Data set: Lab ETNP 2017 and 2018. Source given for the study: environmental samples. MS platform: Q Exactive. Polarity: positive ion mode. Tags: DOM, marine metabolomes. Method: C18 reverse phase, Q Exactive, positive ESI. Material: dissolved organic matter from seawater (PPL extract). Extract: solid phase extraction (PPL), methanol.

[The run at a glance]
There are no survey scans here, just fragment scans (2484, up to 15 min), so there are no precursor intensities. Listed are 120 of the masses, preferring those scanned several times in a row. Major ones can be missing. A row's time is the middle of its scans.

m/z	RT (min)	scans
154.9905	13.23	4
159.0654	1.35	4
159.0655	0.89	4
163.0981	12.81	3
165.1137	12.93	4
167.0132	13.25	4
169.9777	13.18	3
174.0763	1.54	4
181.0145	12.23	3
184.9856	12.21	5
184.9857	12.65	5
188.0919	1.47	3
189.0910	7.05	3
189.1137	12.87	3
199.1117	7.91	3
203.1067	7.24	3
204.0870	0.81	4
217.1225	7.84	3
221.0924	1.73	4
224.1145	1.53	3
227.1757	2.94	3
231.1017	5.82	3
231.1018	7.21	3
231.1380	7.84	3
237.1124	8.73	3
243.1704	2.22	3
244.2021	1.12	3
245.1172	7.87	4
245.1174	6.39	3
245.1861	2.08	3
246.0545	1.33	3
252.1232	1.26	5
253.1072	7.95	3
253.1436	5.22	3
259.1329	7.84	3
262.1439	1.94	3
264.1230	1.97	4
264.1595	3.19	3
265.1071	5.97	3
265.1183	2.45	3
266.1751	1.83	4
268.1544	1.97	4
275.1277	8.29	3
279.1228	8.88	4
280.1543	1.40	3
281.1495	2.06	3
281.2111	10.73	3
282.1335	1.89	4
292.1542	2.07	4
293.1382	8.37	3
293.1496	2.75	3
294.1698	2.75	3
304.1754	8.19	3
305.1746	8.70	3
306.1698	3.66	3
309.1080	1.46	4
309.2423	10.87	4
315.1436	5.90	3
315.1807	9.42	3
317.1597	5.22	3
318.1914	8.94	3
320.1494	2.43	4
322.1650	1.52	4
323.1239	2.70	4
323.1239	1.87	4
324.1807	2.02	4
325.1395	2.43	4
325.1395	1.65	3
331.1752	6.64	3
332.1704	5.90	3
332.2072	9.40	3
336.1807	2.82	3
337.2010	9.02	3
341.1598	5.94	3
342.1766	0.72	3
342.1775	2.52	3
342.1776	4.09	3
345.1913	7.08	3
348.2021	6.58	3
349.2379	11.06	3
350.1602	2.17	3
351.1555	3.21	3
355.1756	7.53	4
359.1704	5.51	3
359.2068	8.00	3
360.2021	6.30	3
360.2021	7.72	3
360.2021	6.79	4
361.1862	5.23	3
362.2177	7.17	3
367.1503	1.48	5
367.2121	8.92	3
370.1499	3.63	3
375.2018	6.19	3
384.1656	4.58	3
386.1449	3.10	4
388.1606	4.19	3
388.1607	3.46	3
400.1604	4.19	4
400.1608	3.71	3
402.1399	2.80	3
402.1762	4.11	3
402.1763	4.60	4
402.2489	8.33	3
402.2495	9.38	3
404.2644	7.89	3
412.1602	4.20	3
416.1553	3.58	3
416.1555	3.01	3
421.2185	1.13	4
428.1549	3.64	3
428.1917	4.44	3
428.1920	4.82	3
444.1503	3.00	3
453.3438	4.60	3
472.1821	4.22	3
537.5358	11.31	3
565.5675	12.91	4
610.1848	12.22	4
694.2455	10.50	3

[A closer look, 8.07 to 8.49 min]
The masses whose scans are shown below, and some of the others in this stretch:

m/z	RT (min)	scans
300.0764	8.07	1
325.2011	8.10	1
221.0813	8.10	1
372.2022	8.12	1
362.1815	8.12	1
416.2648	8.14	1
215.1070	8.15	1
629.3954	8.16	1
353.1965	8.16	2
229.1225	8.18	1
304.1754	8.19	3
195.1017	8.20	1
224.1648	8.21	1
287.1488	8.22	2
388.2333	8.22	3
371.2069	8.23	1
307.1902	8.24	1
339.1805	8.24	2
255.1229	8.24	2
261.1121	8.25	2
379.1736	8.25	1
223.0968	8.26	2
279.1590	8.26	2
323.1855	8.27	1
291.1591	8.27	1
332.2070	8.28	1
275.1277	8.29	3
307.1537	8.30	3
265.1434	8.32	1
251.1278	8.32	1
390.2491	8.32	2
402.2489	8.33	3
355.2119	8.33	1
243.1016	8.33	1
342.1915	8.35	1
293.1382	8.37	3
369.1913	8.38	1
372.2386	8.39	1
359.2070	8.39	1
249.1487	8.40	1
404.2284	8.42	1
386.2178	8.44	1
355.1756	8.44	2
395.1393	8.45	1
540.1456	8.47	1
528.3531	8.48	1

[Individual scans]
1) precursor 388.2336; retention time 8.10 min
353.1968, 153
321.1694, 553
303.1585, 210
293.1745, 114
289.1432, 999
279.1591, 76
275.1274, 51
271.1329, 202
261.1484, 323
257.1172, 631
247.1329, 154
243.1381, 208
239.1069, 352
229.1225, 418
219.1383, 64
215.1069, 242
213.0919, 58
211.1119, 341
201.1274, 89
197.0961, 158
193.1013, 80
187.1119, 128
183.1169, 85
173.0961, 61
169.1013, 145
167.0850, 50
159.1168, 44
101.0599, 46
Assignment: Ion C19H34NO7+, likely [M+NH4]+ of C19H30O7; structure open.
Peak formulas, by exact mass:
m/z 353.1968 C19H29O6+ (H2O + NH3 lost)
m/z 321.1694 C18H25O5+
m/z 303.1585 C18H23O4+
m/z 293.1745 C17H25O4+
m/z 289.1432 C17H21O4+
m/z 279.1591 C16H23O4+
m/z 275.1274 C16H19O4+
m/z 271.1329 C17H19O3+
m/z 261.1484 C16H21O3+
m/z 257.1172 C16H17O3+
m/z 243.1381 C16H19O2+
m/z 213.0919 C14H13O2+
m/z 211.1119 C15H15O+
m/z 201.1274 C14H17O+
m/z 197.0961 C14H13O+
m/z 193.1013 C15H13+
m/z 187.1119 C13H15O+
m/z 183.1169 C14H15+
m/z 173.0961 C12H13O+
m/z 169.1013 C13H13+
m/z 167.0850 C13H11+
m/z 159.1168 C12H15+
m/z 101.0599 C5H9O2+

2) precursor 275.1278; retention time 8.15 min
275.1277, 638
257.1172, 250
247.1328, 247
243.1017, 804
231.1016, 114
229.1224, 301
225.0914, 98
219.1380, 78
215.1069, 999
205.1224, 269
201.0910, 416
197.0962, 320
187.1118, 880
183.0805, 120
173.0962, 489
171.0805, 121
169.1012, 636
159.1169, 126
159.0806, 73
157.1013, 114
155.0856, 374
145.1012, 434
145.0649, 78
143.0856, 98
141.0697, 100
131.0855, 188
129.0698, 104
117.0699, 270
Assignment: Ion formula C16H19O4+; adduct and structure open.
Peak formulas, by exact mass:
m/z 275.1277 precursor
m/z 257.1172 C16H17O3+ (H2O lost)
m/z 247.1328 C15H19O3+ (CO lost)
m/z 243.1017 C15H15O3+ (CH4O lost)
m/z 231.1016 C14H15O3+ (C2H4O lost)
m/z 229.1224 C15H17O2+ (CH2O2 lost)
m/z 225.0914 C15H13O2+
m/z 219.1380 C14H19O2+ (C2O2 lost)
m/z 215.1069 C14H15O2+ (C2H4O2 lost)
m/z 205.1224 C13H17O2+ (C3H2O2 lost)
m/z 201.0910 C13H13O2+ (C3H6O2 lost)
m/z 197.0962 C14H13O+ (C2H6O3 lost)
m/z 187.1118 C13H15O+ (C3H4O3 lost)
m/z 183.0805 C13H11O+ (C3H8O3 lost)
m/z 173.0962 C12H13O+
m/z 171.0805 C12H11O+
m/z 169.1012 C13H13+
m/z 159.1169 C12H15+
m/z 159.0806 C11H11O+
m/z 157.1013 C12H13+
m/z 155.0856 C12H11+
m/z 145.1012 C11H13+
m/z 145.0649 C10H9O+
m/z 143.0856 C11H11+
m/z 141.0697 C11H9+
m/z 131.0855 C10H11+
m/z 129.0698 C10H9+
m/z 117.0699 C9H9+

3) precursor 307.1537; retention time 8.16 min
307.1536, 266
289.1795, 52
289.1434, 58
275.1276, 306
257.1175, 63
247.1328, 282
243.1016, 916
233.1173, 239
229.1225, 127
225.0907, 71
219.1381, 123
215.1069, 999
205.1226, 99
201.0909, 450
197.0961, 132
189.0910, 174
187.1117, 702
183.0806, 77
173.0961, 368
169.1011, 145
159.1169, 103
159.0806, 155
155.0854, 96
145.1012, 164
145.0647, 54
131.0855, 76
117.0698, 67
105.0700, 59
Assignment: Ion formula C17H23O5+; adduct and structure open.
Peak formulas, by exact mass:
m/z 307.1536 precursor
m/z 289.1434 C17H21O4+ (H2O lost)
m/z 275.1276 C16H19O4+ (CH4O lost)
m/z 257.1175 C16H17O3+
m/z 247.1328 C15H19O3+ (C2H4O2 lost)
m/z 243.1016 C15H15O3+
m/z 233.1173 C14H17O3+ (C3H6O2 lost)
m/z 229.1225 C15H17O2+ (C2H6O3 lost)
m/z 225.0907 C15H13O2+
m/z 219.1381 C14H19O2+ (C3H4O3 lost)
m/z 215.1069 C14H15O2+ (C3H8O3 lost)
m/z 205.1226 C13H17O2+
m/z 201.0909 C13H13O2+
m/z 197.0961 C14H13O+
m/z 189.0910 C12H13O2+
m/z 187.1117 C13H15O+
m/z 173.0961 C12H13O+
m/z 169.1011 C13H13+
m/z 159.1169 C12H15+
m/z 159.0806 C11H11O+
m/z 155.0854 C12H11+
m/z 145.1012 C11H13+
m/z 145.0647 C10H9O+
m/z 131.0855 C10H11+
m/z 117.0698 C9H9+
m/z 105.0700 C8H9+

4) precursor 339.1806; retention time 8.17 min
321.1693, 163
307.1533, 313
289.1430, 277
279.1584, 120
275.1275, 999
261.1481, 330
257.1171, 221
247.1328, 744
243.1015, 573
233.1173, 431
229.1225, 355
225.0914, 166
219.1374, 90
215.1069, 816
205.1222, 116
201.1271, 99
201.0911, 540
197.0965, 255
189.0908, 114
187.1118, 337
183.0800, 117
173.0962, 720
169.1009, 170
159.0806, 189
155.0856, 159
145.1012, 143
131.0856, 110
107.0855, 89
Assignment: Ion C18H27O6+, likely [M+H]+ of C18H26O6; structure open.
Peak formulas, by exact mass:
m/z 321.1693 C18H25O5+ (H2O lost)
m/z 307.1533 C17H23O5+ (CH4O lost)
m/z 289.1430 C17H21O4+
m/z 279.1584 C16H23O4+ (C2H4O2 lost)
m/z 275.1275 C16H19O4+
m/z 261.1481 C16H21O3+ (C2H6O3 lost)
m/z 257.1171 C16H17O3+
m/z 247.1328 C15H19O3+ (C3H8O3 lost)
m/z 243.1015 C15H15O3+
m/z 233.1173 C14H17O3+
m/z 229.1225 C15H17O2+
m/z 225.0914 C15H13O2+
m/z 219.1374 C14H19O2+
m/z 205.1222 C13H17O2+
m/z 201.1271 C14H17O+
m/z 189.0908 C12H13O2+
m/z 187.1118 C13H15O+
m/z 183.0800 C13H11O+
m/z 173.0962 C12H13O+
m/z 169.1009 C13H13+
m/z 159.0806 C11H11O+
m/z 155.0856 C12H11+
m/z 145.1012 C11H13+
m/z 131.0856 C10H11+
m/z 107.0855 C8H11+

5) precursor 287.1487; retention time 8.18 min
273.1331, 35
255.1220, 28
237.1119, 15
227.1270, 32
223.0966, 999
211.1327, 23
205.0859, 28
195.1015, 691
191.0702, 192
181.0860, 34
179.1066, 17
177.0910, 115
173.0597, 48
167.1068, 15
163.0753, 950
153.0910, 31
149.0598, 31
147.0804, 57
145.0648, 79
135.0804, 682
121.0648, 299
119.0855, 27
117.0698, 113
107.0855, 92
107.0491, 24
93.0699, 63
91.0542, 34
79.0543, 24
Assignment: Ion C14H23O6+, likely [M+H]+ of C14H22O6; structure open.
Peak formulas, by exact mass:
m/z 223.0966 C12H15O4+
m/z 195.1015 C11H15O3+ (C3H8O3 lost)
m/z 191.0702 C11H11O3+
m/z 177.0910 C11H13O2+
m/z 173.0597 C11H9O2+
m/z 147.0804 C10H11O+
m/z 145.0648 C10H9O+
m/z 135.0804 C9H11O+
m/z 121.0648 C8H9O+
m/z 117.0698 C9H9+
m/z 107.0855 C8H11+
m/z 93.0699 C7H9+

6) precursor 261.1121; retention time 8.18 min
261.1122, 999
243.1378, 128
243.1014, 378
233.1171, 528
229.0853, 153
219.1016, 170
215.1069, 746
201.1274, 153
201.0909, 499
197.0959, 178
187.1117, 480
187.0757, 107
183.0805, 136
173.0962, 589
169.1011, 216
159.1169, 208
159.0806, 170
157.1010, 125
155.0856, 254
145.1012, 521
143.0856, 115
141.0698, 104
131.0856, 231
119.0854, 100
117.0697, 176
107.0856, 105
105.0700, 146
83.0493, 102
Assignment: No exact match. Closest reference: a known compound, CC(C(=O)O)=C1CCC2(C)CCC(=O)C(C)C2C1=O ([M+H]+ 265.1434), shifted by -4.0313 (-H4). (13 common, 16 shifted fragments) Ion C15H17O4+, neutral C15H16O4. The link is tentative.
Peak formulas, by exact mass:
m/z 261.1122 precursor
m/z 243.1014 C15H15O3+ (H2O lost)
m/z 233.1171 C14H17O3+ (CO lost)
m/z 215.1069 C14H15O2+ (CH2O2 lost)
m/z 201.0909 C13H13O2+ (C2H4O2 lost)
m/z 197.0959 C14H13O+ (CH2O2 + H2O lost)
m/z 187.1117 C13H15O+ (C2H2O3 lost)
m/z 187.0757 C12H11O2+ (C3H6O2 lost)
m/z 173.0962 C12H13O+ (C3H4O3 lost)
m/z 169.1011 C13H13+ (C2H4O4 lost)
m/z 159.1169 C12H15+
m/z 159.0806 C11H11O+
m/z 155.0856 C12H11+
m/z 145.1012 C11H13+
m/z 143.0856 C11H11+
m/z 141.0698 C11H9+
m/z 131.0856 C10H11+
m/z 119.0854 C9H11+
m/z 117.0697 C9H9+
m/z 107.0856 C8H11+
m/z 105.0700 C8H9+
m/z 83.0493 C5H7O+

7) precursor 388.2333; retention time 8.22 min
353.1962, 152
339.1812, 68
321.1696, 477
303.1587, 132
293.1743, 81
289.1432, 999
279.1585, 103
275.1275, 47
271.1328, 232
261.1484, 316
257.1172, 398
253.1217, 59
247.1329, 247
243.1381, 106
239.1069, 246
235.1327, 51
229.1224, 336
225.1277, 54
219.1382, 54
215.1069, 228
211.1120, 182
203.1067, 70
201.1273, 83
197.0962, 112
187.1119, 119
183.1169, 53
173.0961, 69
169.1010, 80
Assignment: Ion C19H34NO7+, likely [M+NH4]+ of C19H30O7; structure open.
Peak formulas, by exact mass:
m/z 353.1962 C19H29O6+ (H2O + NH3 lost)
m/z 339.1812 C18H27O6+
m/z 321.1696 C18H25O5+
m/z 303.1587 C18H23O4+
m/z 293.1743 C17H25O4+
m/z 289.1432 C17H21O4+
m/z 279.1585 C16H23O4+
m/z 275.1275 C16H19O4+
m/z 271.1328 C17H19O3+
m/z 261.1484 C16H21O3+
m/z 257.1172 C16H17O3+
m/z 243.1381 C16H19O2+
m/z 225.1277 C16H17O+
m/z 211.1120 C15H15O+
m/z 203.1067 C13H15O2+
m/z 201.1273 C14H17O+
m/z 197.0962 C14H13O+
m/z 187.1119 C13H15O+
m/z 183.1169 C14H15+
m/z 173.0961 C12H13O+
m/z 169.1010 C13H13+

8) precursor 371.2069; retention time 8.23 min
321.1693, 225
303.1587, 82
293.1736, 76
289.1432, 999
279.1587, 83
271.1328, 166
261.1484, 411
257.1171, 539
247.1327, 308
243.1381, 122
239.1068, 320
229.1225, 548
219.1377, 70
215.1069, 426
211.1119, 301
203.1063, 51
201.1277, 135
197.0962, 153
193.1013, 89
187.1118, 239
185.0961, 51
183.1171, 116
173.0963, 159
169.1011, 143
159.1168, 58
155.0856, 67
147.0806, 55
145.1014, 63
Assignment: Ion C19H31O7+, likely [M+H]+ of C19H30O7; structure open.
Peak formulas, by exact mass:
m/z 321.1693 C18H25O5+
m/z 303.1587 C18H23O4+
m/z 289.1432 C17H21O4+
m/z 279.1587 C16H23O4+ (C3H8O3 lost)
m/z 271.1328 C17H19O3+
m/z 261.1484 C16H21O3+
m/z 257.1171 C16H17O3+
m/z 243.1381 C16H19O2+
m/z 239.1068 C16H15O2+
m/z 219.1377 C14H19O2+
m/z 203.1063 C13H15O2+
m/z 201.1277 C14H17O+
m/z 197.0962 C14H13O+
m/z 193.1013 C15H13+
m/z 187.1118 C13H15O+
m/z 185.0961 C13H13O+
m/z 183.1171 C14H15+
m/z 173.0963 C12H13O+
m/z 169.1011 C13H13+
m/z 159.1168 C12H15+
m/z 155.0856 C12H11+
m/z 147.0806 C10H11O+
m/z 145.1014 C11H13+

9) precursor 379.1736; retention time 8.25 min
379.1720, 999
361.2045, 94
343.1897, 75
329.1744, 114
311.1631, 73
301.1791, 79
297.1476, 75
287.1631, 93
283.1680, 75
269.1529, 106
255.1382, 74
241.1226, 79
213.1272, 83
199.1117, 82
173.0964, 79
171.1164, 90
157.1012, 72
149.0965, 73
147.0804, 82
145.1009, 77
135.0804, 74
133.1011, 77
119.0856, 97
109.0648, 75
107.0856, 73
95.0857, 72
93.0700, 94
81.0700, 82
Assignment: Ion C18H28NaO7+, likely [M+Na]+ of C18H28O7; structure open. This ion alone may not settle the call.
Peak formulas, by exact mass:
m/z 379.1720 precursor
m/z 283.1680 C17H24NaO2+ (CH4O5 lost)
m/z 255.1382 C17H19O2+
m/z 241.1226 C16H17O2+
m/z 213.1272 C15H17O+
m/z 199.1117 C14H15O+
m/z 173.0964 C12H13O+
m/z 171.1164 C13H15+
m/z 157.1012 C12H13+
m/z 149.0965 C10H13O+
m/z 147.0804 C10H11O+
m/z 145.1009 C11H13+
m/z 135.0804 C9H11O+
m/z 133.1011 C10H13+
m/z 119.0856 C9H11+
m/z 109.0648 C7H9O+
m/z 107.0856 C8H11+
m/z 95.0857 C7H11+
m/z 93.0700 C7H9+
m/z 81.0700 C6H9+

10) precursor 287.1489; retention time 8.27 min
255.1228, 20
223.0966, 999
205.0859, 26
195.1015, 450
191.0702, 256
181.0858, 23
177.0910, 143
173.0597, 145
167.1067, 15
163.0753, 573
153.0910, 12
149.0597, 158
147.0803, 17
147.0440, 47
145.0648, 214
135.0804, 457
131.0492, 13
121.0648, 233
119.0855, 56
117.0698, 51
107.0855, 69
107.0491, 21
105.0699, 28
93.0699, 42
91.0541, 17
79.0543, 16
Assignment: Ion C14H23O6+, likely [M+H]+ of C14H22O6; structure open.
Peak formulas, by exact mass:
m/z 223.0966 C12H15O4+
m/z 195.1015 C11H15O3+ (C3H8O3 lost)
m/z 191.0702 C11H11O3+
m/z 177.0910 C11H13O2+
m/z 173.0597 C11H9O2+
m/z 149.0597 C9H9O2+
m/z 147.0440 C9H7O2+
m/z 145.0648 C10H9O+
m/z 135.0804 C9H11O+
m/z 121.0648 C8H9O+
m/z 119.0855 C9H11+
m/z 117.0698 C9H9+
m/z 107.0855 C8H11+
m/z 93.0699 C7H9+

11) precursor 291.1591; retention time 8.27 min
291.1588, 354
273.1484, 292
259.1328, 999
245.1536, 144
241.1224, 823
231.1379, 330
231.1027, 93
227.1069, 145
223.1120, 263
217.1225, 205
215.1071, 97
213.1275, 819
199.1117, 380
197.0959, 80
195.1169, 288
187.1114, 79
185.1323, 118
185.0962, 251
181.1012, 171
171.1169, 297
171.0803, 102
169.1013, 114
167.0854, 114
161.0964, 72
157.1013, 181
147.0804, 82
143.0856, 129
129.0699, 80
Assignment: Ion formula C17H23O4+; adduct and structure open.
Peak formulas, by exact mass:
m/z 291.1588 precursor
m/z 273.1484 C17H21O3+ (H2O lost)
m/z 259.1328 C16H19O3+ (CH4O lost)
m/z 245.1536 C16H21O2+ (CH2O2 lost)
m/z 241.1224 C16H17O2+
m/z 231.1379 C15H19O2+ (C2H4O2 lost)
m/z 227.1069 C15H15O2+
m/z 223.1120 C16H15O+
m/z 217.1225 C14H17O2+ (C3H6O2 lost)
m/z 215.1071 C14H15O2+ (C3H8O2 lost)
m/z 213.1275 C15H17O+ (C2H6O3 lost)
m/z 199.1117 C14H15O+ (C3H8O3 lost)
m/z 197.0959 C14H13O+
m/z 195.1169 C15H15+
m/z 187.1114 C13H15O+
m/z 185.1323 C14H17+
m/z 185.0962 C13H13O+
m/z 181.1012 C14H13+
m/z 171.1169 C13H15+
m/z 171.0803 C12H11O+
m/z 169.1013 C13H13+
m/z 161.0964 C11H13O+
m/z 157.1013 C12H13+
m/z 147.0804 C10H11O+
m/z 143.0856 C11H11+
m/z 129.0699 C10H9+

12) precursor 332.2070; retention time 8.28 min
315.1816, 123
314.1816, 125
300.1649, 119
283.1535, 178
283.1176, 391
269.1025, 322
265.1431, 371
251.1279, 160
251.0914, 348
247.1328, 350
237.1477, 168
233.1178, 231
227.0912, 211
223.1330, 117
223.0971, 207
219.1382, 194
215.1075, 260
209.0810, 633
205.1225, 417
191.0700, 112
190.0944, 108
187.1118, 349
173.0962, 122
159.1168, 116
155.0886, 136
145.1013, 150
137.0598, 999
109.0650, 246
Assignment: Ion formula probably C16H30NO6+.
Peak formulas, by exact mass:
m/z 315.1816 C16H27O6+ (NH3 lost)
m/z 283.1535 C15H23O5+
m/z 265.1431 C15H21O4+
m/z 251.1279 C14H19O4+
m/z 247.1328 C15H19O3+
m/z 237.1477 C14H21O3+
m/z 233.1178 C14H17O3+
m/z 223.1330 C13H19O3+
m/z 219.1382 C14H19O2+
m/z 215.1075 C14H15O2+
m/z 205.1225 C13H17O2+
m/z 187.1118 C13H15O+
m/z 173.0962 C12H13O+
m/z 159.1168 C12H15+
m/z 145.1013 C11H13+
m/z 137.0598 C8H9O2+
m/z 109.0650 C7H9O+

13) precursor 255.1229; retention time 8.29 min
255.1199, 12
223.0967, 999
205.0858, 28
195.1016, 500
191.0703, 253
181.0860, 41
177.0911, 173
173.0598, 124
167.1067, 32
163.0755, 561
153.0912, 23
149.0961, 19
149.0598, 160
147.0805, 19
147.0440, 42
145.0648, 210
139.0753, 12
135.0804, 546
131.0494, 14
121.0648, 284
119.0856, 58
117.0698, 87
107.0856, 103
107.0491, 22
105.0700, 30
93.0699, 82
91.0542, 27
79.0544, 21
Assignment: Ion C13H19O5+, likely [M+H]+ of C13H18O5; structure open.
Peak formulas, by exact mass:
m/z 255.1199 precursor
m/z 223.0967 C12H15O4+ (CH4O lost)
m/z 195.1016 C11H15O3+ (C2H4O2 lost)
m/z 191.0703 C11H11O3+
m/z 181.0860 C10H13O3+ (C3H6O2 lost)
m/z 177.0911 C11H13O2+ (C2H6O3 lost)
m/z 173.0598 C11H9O2+
m/z 163.0755 C10H11O2+ (C3H8O3 lost)
m/z 149.0598 C9H9O2+
m/z 145.0648 C10H9O+
m/z 135.0804 C9H11O+
m/z 121.0648 C8H9O+
m/z 119.0856 C9H11+
m/z 117.0698 C9H9+
m/z 107.0856 C8H11+
m/z 93.0699 C7H9+

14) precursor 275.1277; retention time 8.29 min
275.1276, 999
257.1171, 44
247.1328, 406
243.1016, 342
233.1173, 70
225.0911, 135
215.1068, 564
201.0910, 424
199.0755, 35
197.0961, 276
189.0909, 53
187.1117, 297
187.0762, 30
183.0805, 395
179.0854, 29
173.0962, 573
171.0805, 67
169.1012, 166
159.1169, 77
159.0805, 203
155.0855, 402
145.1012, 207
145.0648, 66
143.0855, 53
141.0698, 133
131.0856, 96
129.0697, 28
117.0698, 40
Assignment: Ion formula C16H19O4+; adduct and structure open.
Peak formulas, by exact mass:
m/z 275.1276 precursor
m/z 257.1171 C16H17O3+ (H2O lost)
m/z 247.1328 C15H19O3+ (CO lost)
m/z 243.1016 C15H15O3+ (CH4O lost)
m/z 233.1173 C14H17O3+ (C2H2O lost)
m/z 225.0911 C15H13O2+
m/z 215.1068 C14H15O2+ (C2H4O2 lost)
m/z 201.0910 C13H13O2+ (C3H6O2 lost)
m/z 199.0755 C13H11O2+ (C3H8O2 lost)
m/z 197.0961 C14H13O+ (C2H6O3 lost)
m/z 189.0909 C12H13O2+ (C4H6O2 lost)
m/z 187.1117 C13H15O+ (C3H4O3 lost)
m/z 187.0762 C12H11O2+ (C4H8O2 lost)
m/z 183.0805 C13H11O+ (C3H8O3 lost)
m/z 179.0854 C14H11+
m/z 173.0962 C12H13O+
m/z 171.0805 C12H11O+
m/z 169.1012 C13H13+
m/z 159.1169 C12H15+
m/z 159.0805 C11H11O+
m/z 155.0855 C12H11+
m/z 145.1012 C11H13+
m/z 145.0648 C10H9O+
m/z 143.0855 C11H11+
m/z 141.0698 C11H9+
m/z 131.0856 C10H11+
m/z 129.0697 C10H9+
m/z 117.0698 C9H9+

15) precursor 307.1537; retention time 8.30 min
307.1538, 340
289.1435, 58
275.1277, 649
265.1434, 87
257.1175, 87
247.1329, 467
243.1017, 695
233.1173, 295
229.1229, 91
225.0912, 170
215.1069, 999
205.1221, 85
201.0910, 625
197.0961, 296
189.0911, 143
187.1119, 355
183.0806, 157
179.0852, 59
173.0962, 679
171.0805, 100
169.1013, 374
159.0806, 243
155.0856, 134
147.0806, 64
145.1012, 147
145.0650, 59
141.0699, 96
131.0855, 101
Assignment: Ion formula C17H23O5+; adduct and structure open.
Peak formulas, by exact mass:
m/z 307.1538 precursor
m/z 289.1435 C17H21O4+ (H2O lost)
m/z 275.1277 C16H19O4+ (CH4O lost)
m/z 265.1434 C15H21O4+ (C2H2O lost)
m/z 257.1175 C16H17O3+
m/z 247.1329 C15H19O3+ (C2H4O2 lost)
m/z 243.1017 C15H15O3+
m/z 233.1173 C14H17O3+ (C3H6O2 lost)
m/z 229.1229 C15H17O2+ (C2H6O3 lost)
m/z 225.0912 C15H13O2+
m/z 215.1069 C14H15O2+ (C3H8O3 lost)
m/z 205.1221 C13H17O2+
m/z 201.0910 C13H13O2+
m/z 197.0961 C14H13O+
m/z 189.0911 C12H13O2+
m/z 187.1119 C13H15O+
m/z 179.0852 C14H11+
m/z 173.0962 C12H13O+
m/z 171.0805 C12H11O+
m/z 169.1013 C13H13+
m/z 159.0806 C11H11O+
m/z 155.0856 C12H11+
m/z 147.0806 C10H11O+
m/z 145.1012 C11H13+
m/z 145.0650 C10H9O+
m/z 141.0699 C11H9+
m/z 131.0855 C10H11+

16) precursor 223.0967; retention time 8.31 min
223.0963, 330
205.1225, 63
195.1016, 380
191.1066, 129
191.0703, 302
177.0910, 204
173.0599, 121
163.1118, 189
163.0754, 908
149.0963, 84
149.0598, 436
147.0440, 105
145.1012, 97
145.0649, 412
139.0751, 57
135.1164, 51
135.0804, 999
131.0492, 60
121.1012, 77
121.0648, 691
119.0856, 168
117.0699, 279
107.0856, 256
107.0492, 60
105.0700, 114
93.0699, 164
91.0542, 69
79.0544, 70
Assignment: Ion formula C12H15O4+; adduct and structure open.
Peak formulas, by exact mass:
m/z 223.0963 precursor
m/z 195.1016 C11H15O3+ (CO lost)
m/z 191.0703 C11H11O3+ (CH4O lost)
m/z 177.0910 C11H13O2+ (CH2O2 lost)
m/z 173.0599 C11H9O2+
m/z 163.0754 C10H11O2+ (C2H4O2 lost)
m/z 149.0963 C10H13O+ (C2H2O3 lost)
m/z 149.0598 C9H9O2+ (C3H6O2 lost)
m/z 147.0440 C9H7O2+ (C3H8O2 lost)
m/z 145.1012 C11H13+ (CH2O4 lost)
m/z 145.0649 C10H9O+ (C2H6O3 lost)
m/z 139.0751 C8H11O2+ (C4H4O2 lost)
m/z 135.1164 C10H15+ (C2O4 lost)
m/z 135.0804 C9H11O+ (C3H4O3 lost)
m/z 131.0492 C9H7O+ (C3H8O3 lost)
m/z 121.1012 C9H13+
m/z 121.0648 C8H9O+
m/z 119.0856 C9H11+
m/z 117.0699 C9H9+
m/z 107.0856 C8H11+
m/z 107.0492 C7H7O+
m/z 105.0700 C8H9+
m/z 93.0699 C7H9+
m/z 91.0542 C7H7+
m/z 79.0544 C6H7+

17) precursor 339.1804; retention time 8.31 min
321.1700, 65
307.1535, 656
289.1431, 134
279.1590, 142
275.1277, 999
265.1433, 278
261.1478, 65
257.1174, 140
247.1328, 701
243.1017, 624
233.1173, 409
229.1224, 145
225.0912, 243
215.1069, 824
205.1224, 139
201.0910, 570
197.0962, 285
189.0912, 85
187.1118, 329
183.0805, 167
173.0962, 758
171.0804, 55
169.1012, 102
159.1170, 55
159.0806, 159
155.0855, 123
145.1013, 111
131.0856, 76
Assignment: Ion C18H27O6+, likely [M+H]+ of C18H26O6; structure open.
Peak formulas, by exact mass:
m/z 321.1700 C18H25O5+ (H2O lost)
m/z 307.1535 C17H23O5+ (CH4O lost)
m/z 289.1431 C17H21O4+
m/z 279.1590 C16H23O4+ (C2H4O2 lost)
m/z 275.1277 C16H19O4+
m/z 265.1433 C15H21O4+ (C3H6O2 lost)
m/z 261.1478 C16H21O3+ (C2H6O3 lost)
m/z 257.1174 C16H17O3+
m/z 247.1328 C15H19O3+ (C3H8O3 lost)
m/z 243.1017 C15H15O3+
m/z 233.1173 C14H17O3+
m/z 229.1224 C15H17O2+
m/z 225.0912 C15H13O2+
m/z 205.1224 C13H17O2+
m/z 189.0912 C12H13O2+
m/z 187.1118 C13H15O+
m/z 183.0805 C13H11O+
m/z 173.0962 C12H13O+
m/z 171.0804 C12H11O+
m/z 169.1012 C13H13+
m/z 159.1170 C12H15+
m/z 159.0806 C11H11O+
m/z 155.0855 C12H11+
m/z 145.1013 C11H13+
m/z 131.0856 C10H11+

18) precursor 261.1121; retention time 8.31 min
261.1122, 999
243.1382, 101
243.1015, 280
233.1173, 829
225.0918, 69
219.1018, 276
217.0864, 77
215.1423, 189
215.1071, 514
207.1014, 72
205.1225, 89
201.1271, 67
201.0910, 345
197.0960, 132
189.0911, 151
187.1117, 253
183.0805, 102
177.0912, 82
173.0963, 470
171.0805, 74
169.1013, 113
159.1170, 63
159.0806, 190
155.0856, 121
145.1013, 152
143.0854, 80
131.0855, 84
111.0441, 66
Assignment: Ion formula C15H17O4+; adduct and structure open.
Peak formulas, by exact mass:
m/z 261.1122 precursor
m/z 243.1015 C15H15O3+ (H2O lost)
m/z 233.1173 C14H17O3+ (CO lost)
m/z 225.0918 C15H13O2+ (2 H2O lost)
m/z 219.1018 C13H15O3+ (C2H2O lost)
m/z 217.0864 C13H13O3+ (C2H4O lost)
m/z 215.1071 C14H15O2+ (CH2O2 lost)
m/z 207.1014 C12H15O3+ (C3H2O lost)
m/z 205.1225 C13H17O2+ (C2O2 lost)
m/z 201.0910 C13H13O2+ (C2H4O2 lost)
m/z 197.0960 C14H13O+ (CH2O2 + H2O lost)
m/z 189.0911 C12H13O2+ (C3H4O2 lost)
m/z 187.1117 C13H15O+ (C2H2O3 lost)
m/z 183.0805 C13H11O+ (C2H6O3 lost)
m/z 177.0912 C11H13O2+ (C4H4O2 lost)
m/z 173.0963 C12H13O+ (C3H4O3 lost)
m/z 171.0805 C12H11O+ (C3H6O3 lost)
m/z 169.1013 C13H13+ (C2H4O4 lost)
m/z 159.1170 C12H15+
m/z 159.0806 C11H11O+
m/z 155.0856 C12H11+
m/z 145.1013 C11H13+
m/z 143.0854 C11H11+
m/z 131.0855 C10H11+
m/z 111.0441 C6H7O2+

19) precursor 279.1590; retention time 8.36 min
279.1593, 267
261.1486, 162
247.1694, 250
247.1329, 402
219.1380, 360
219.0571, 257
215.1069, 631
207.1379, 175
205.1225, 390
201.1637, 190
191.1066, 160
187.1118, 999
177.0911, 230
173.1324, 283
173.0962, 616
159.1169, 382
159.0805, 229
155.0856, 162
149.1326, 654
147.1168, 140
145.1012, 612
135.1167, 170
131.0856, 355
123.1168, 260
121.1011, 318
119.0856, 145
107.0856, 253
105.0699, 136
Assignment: Ion formula C16H23O4+; adduct and structure open.
Peak formulas, by exact mass:
m/z 279.1593 precursor
m/z 261.1486 C16H21O3+ (H2O lost)
m/z 247.1329 C15H19O3+ (CH4O lost)
m/z 219.1380 C14H19O2+ (C2H4O2 lost)
m/z 215.1069 C14H15O2+
m/z 207.1379 C13H19O2+ (C3H4O2 lost)
m/z 205.1225 C13H17O2+ (C3H6O2 lost)
m/z 201.1637 C15H21+ (CH2O4 lost)
m/z 191.1066 C12H15O2+ (C4H8O2 lost)
m/z 187.1118 C13H15O+ (C3H8O3 lost)
m/z 177.0911 C11H13O2+
m/z 173.1324 C13H17+
m/z 173.0962 C12H13O+
m/z 159.1169 C12H15+
m/z 159.0805 C11H11O+
m/z 149.1326 C11H17+
m/z 147.1168 C11H15+
m/z 145.1012 C11H13+
m/z 135.1167 C10H15+
m/z 131.0856 C10H11+
m/z 123.1168 C9H15+
m/z 121.1011 C9H13+
m/z 119.0856 C9H11+
m/z 107.0856 C8H11+
m/z 105.0699 C8H9+

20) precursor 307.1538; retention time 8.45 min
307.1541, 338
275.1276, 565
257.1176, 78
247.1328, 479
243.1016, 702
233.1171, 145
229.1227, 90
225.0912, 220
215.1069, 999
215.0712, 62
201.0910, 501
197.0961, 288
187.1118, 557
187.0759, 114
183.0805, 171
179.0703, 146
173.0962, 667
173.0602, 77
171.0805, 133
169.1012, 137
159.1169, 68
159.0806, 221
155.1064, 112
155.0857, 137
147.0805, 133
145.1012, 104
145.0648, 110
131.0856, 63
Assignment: Ion formula C17H23O5+; adduct and structure open.
Peak formulas, by exact mass:
m/z 307.1541 precursor
m/z 275.1276 C16H19O4+ (CH4O lost)
m/z 257.1176 C16H17O3+
m/z 247.1328 C15H19O3+ (C2H4O2 lost)
m/z 243.1016 C15H15O3+
m/z 233.1171 C14H17O3+ (C3H6O2 lost)
m/z 229.1227 C15H17O2+ (C2H6O3 lost)
m/z 225.0912 C15H13O2+
m/z 215.1069 C14H15O2+ (C3H8O3 lost)
m/z 201.0910 C13H13O2+
m/z 197.0961 C14H13O+
m/z 187.1118 C13H15O+
m/z 187.0759 C12H11O2+
m/z 179.0703 C10H11O3+
m/z 173.0962 C12H13O+
m/z 173.0602 C11H9O2+
m/z 171.0805 C12H11O+
m/z 169.1012 C13H13+
m/z 159.1169 C12H15+
m/z 159.0806 C11H11O+
m/z 155.1064 C9H15O2+
m/z 155.0857 C12H11+
m/z 147.0805 C10H11O+
m/z 145.1012 C11H13+
m/z 145.0648 C10H9O+
m/z 131.0856 C10H11+

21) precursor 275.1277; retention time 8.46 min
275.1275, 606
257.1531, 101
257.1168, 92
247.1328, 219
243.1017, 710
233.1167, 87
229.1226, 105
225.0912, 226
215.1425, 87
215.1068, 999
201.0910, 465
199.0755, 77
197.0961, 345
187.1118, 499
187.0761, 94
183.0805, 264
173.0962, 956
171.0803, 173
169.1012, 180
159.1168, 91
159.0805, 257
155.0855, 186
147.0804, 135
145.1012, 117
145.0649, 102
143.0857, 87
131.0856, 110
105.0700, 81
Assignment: Ion formula C16H19O4+; adduct and structure open.
Peak formulas, by exact mass:
m/z 275.1275 precursor
m/z 257.1168 C16H17O3+ (H2O lost)
m/z 247.1328 C15H19O3+ (CO lost)
m/z 243.1017 C15H15O3+ (CH4O lost)
m/z 233.1167 C14H17O3+ (C2H2O lost)
m/z 229.1226 C15H17O2+ (CH2O2 lost)
m/z 225.0912 C15H13O2+
m/z 215.1068 C14H15O2+ (C2H4O2 lost)
m/z 201.0910 C13H13O2+ (C3H6O2 lost)
m/z 199.0755 C13H11O2+ (C3H8O2 lost)
m/z 197.0961 C14H13O+ (C2H6O3 lost)
m/z 187.1118 C13H15O+ (C3H4O3 lost)
m/z 187.0761 C12H11O2+ (C4H8O2 lost)
m/z 183.0805 C13H11O+ (C3H8O3 lost)
m/z 173.0962 C12H13O+
m/z 171.0803 C12H11O+
m/z 169.1012 C13H13+
m/z 159.1168 C12H15+
m/z 159.0805 C11H11O+
m/z 155.0855 C12H11+
m/z 147.0804 C10H11O+
m/z 145.1012 C11H13+
m/z 145.0649 C10H9O+
m/z 143.0857 C11H11+
m/z 131.0856 C10H11+
m/z 105.0700 C8H9+

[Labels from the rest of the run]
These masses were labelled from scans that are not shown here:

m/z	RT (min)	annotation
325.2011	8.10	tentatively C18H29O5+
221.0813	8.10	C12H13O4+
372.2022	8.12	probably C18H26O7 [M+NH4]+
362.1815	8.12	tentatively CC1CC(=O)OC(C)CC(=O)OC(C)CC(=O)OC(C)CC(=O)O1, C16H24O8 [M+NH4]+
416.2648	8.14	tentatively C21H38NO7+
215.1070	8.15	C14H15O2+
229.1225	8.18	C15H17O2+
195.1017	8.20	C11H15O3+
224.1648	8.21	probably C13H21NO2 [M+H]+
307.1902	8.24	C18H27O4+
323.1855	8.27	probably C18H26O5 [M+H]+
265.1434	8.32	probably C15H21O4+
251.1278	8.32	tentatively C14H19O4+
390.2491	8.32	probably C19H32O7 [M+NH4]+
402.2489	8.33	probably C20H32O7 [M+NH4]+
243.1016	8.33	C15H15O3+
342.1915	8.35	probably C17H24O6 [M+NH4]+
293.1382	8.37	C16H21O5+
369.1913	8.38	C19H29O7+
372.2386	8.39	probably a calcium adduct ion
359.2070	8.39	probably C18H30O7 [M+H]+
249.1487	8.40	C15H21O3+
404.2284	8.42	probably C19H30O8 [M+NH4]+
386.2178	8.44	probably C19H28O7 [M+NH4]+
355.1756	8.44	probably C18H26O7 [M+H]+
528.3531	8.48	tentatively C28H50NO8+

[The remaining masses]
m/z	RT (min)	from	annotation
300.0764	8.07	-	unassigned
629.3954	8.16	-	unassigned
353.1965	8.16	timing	probably [M+H-H2O]+ of the molecule that gives 371.2069 (C19H30O7)
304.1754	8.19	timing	probably [M+NH4]+ of the molecule that gives 287.1488 (C14H22O6)
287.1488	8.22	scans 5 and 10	probably C14H22O6 [M+H]+
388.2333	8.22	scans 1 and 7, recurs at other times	probably C19H30O7 [M+NH4]+ (perhaps background, or a peak's tail)
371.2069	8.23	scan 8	probably C19H30O7 [M+H]+
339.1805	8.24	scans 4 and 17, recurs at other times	probably C18H26O6 [M+H]+ (perhaps background, or a peak's tail)
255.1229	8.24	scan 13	probably C13H18O5 [M+H]+
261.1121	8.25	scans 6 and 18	probably C15H16O4 [M+H]+
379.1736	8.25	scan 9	probably C18H28O7 [M+Na]+
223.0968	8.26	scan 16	C12H15O4+
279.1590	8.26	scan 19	C16H23O4+
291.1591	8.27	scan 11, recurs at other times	C17H23O4+ (perhaps background, or a peak's tail)
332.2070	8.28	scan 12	tentatively C16H30NO6+
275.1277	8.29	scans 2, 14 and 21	C16H19O4+
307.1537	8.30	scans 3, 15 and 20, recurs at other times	C17H23O5+ (perhaps background, or a peak's tail)
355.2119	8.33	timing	probably [M+H-H2O]+ of the molecule that gives 390.2491 (C19H32O7)
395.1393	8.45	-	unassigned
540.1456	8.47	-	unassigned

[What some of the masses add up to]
- At 8.22 min, 2 masses probably come from one molecule, C14H22O6: 287.1488 [M+H]+ and 304.1754 [M+NH4]+.
- At 8.23 min, 2 masses probably come from one molecule, C19H30O7: 371.2069 [M+H]+ and 353.1965 [M+H-H2O]+.
- At 8.32 min, 2 masses probably come from one molecule, C19H32O7: 390.2491 [M+NH4]+ and 355.2119 [M+H-H2O]+.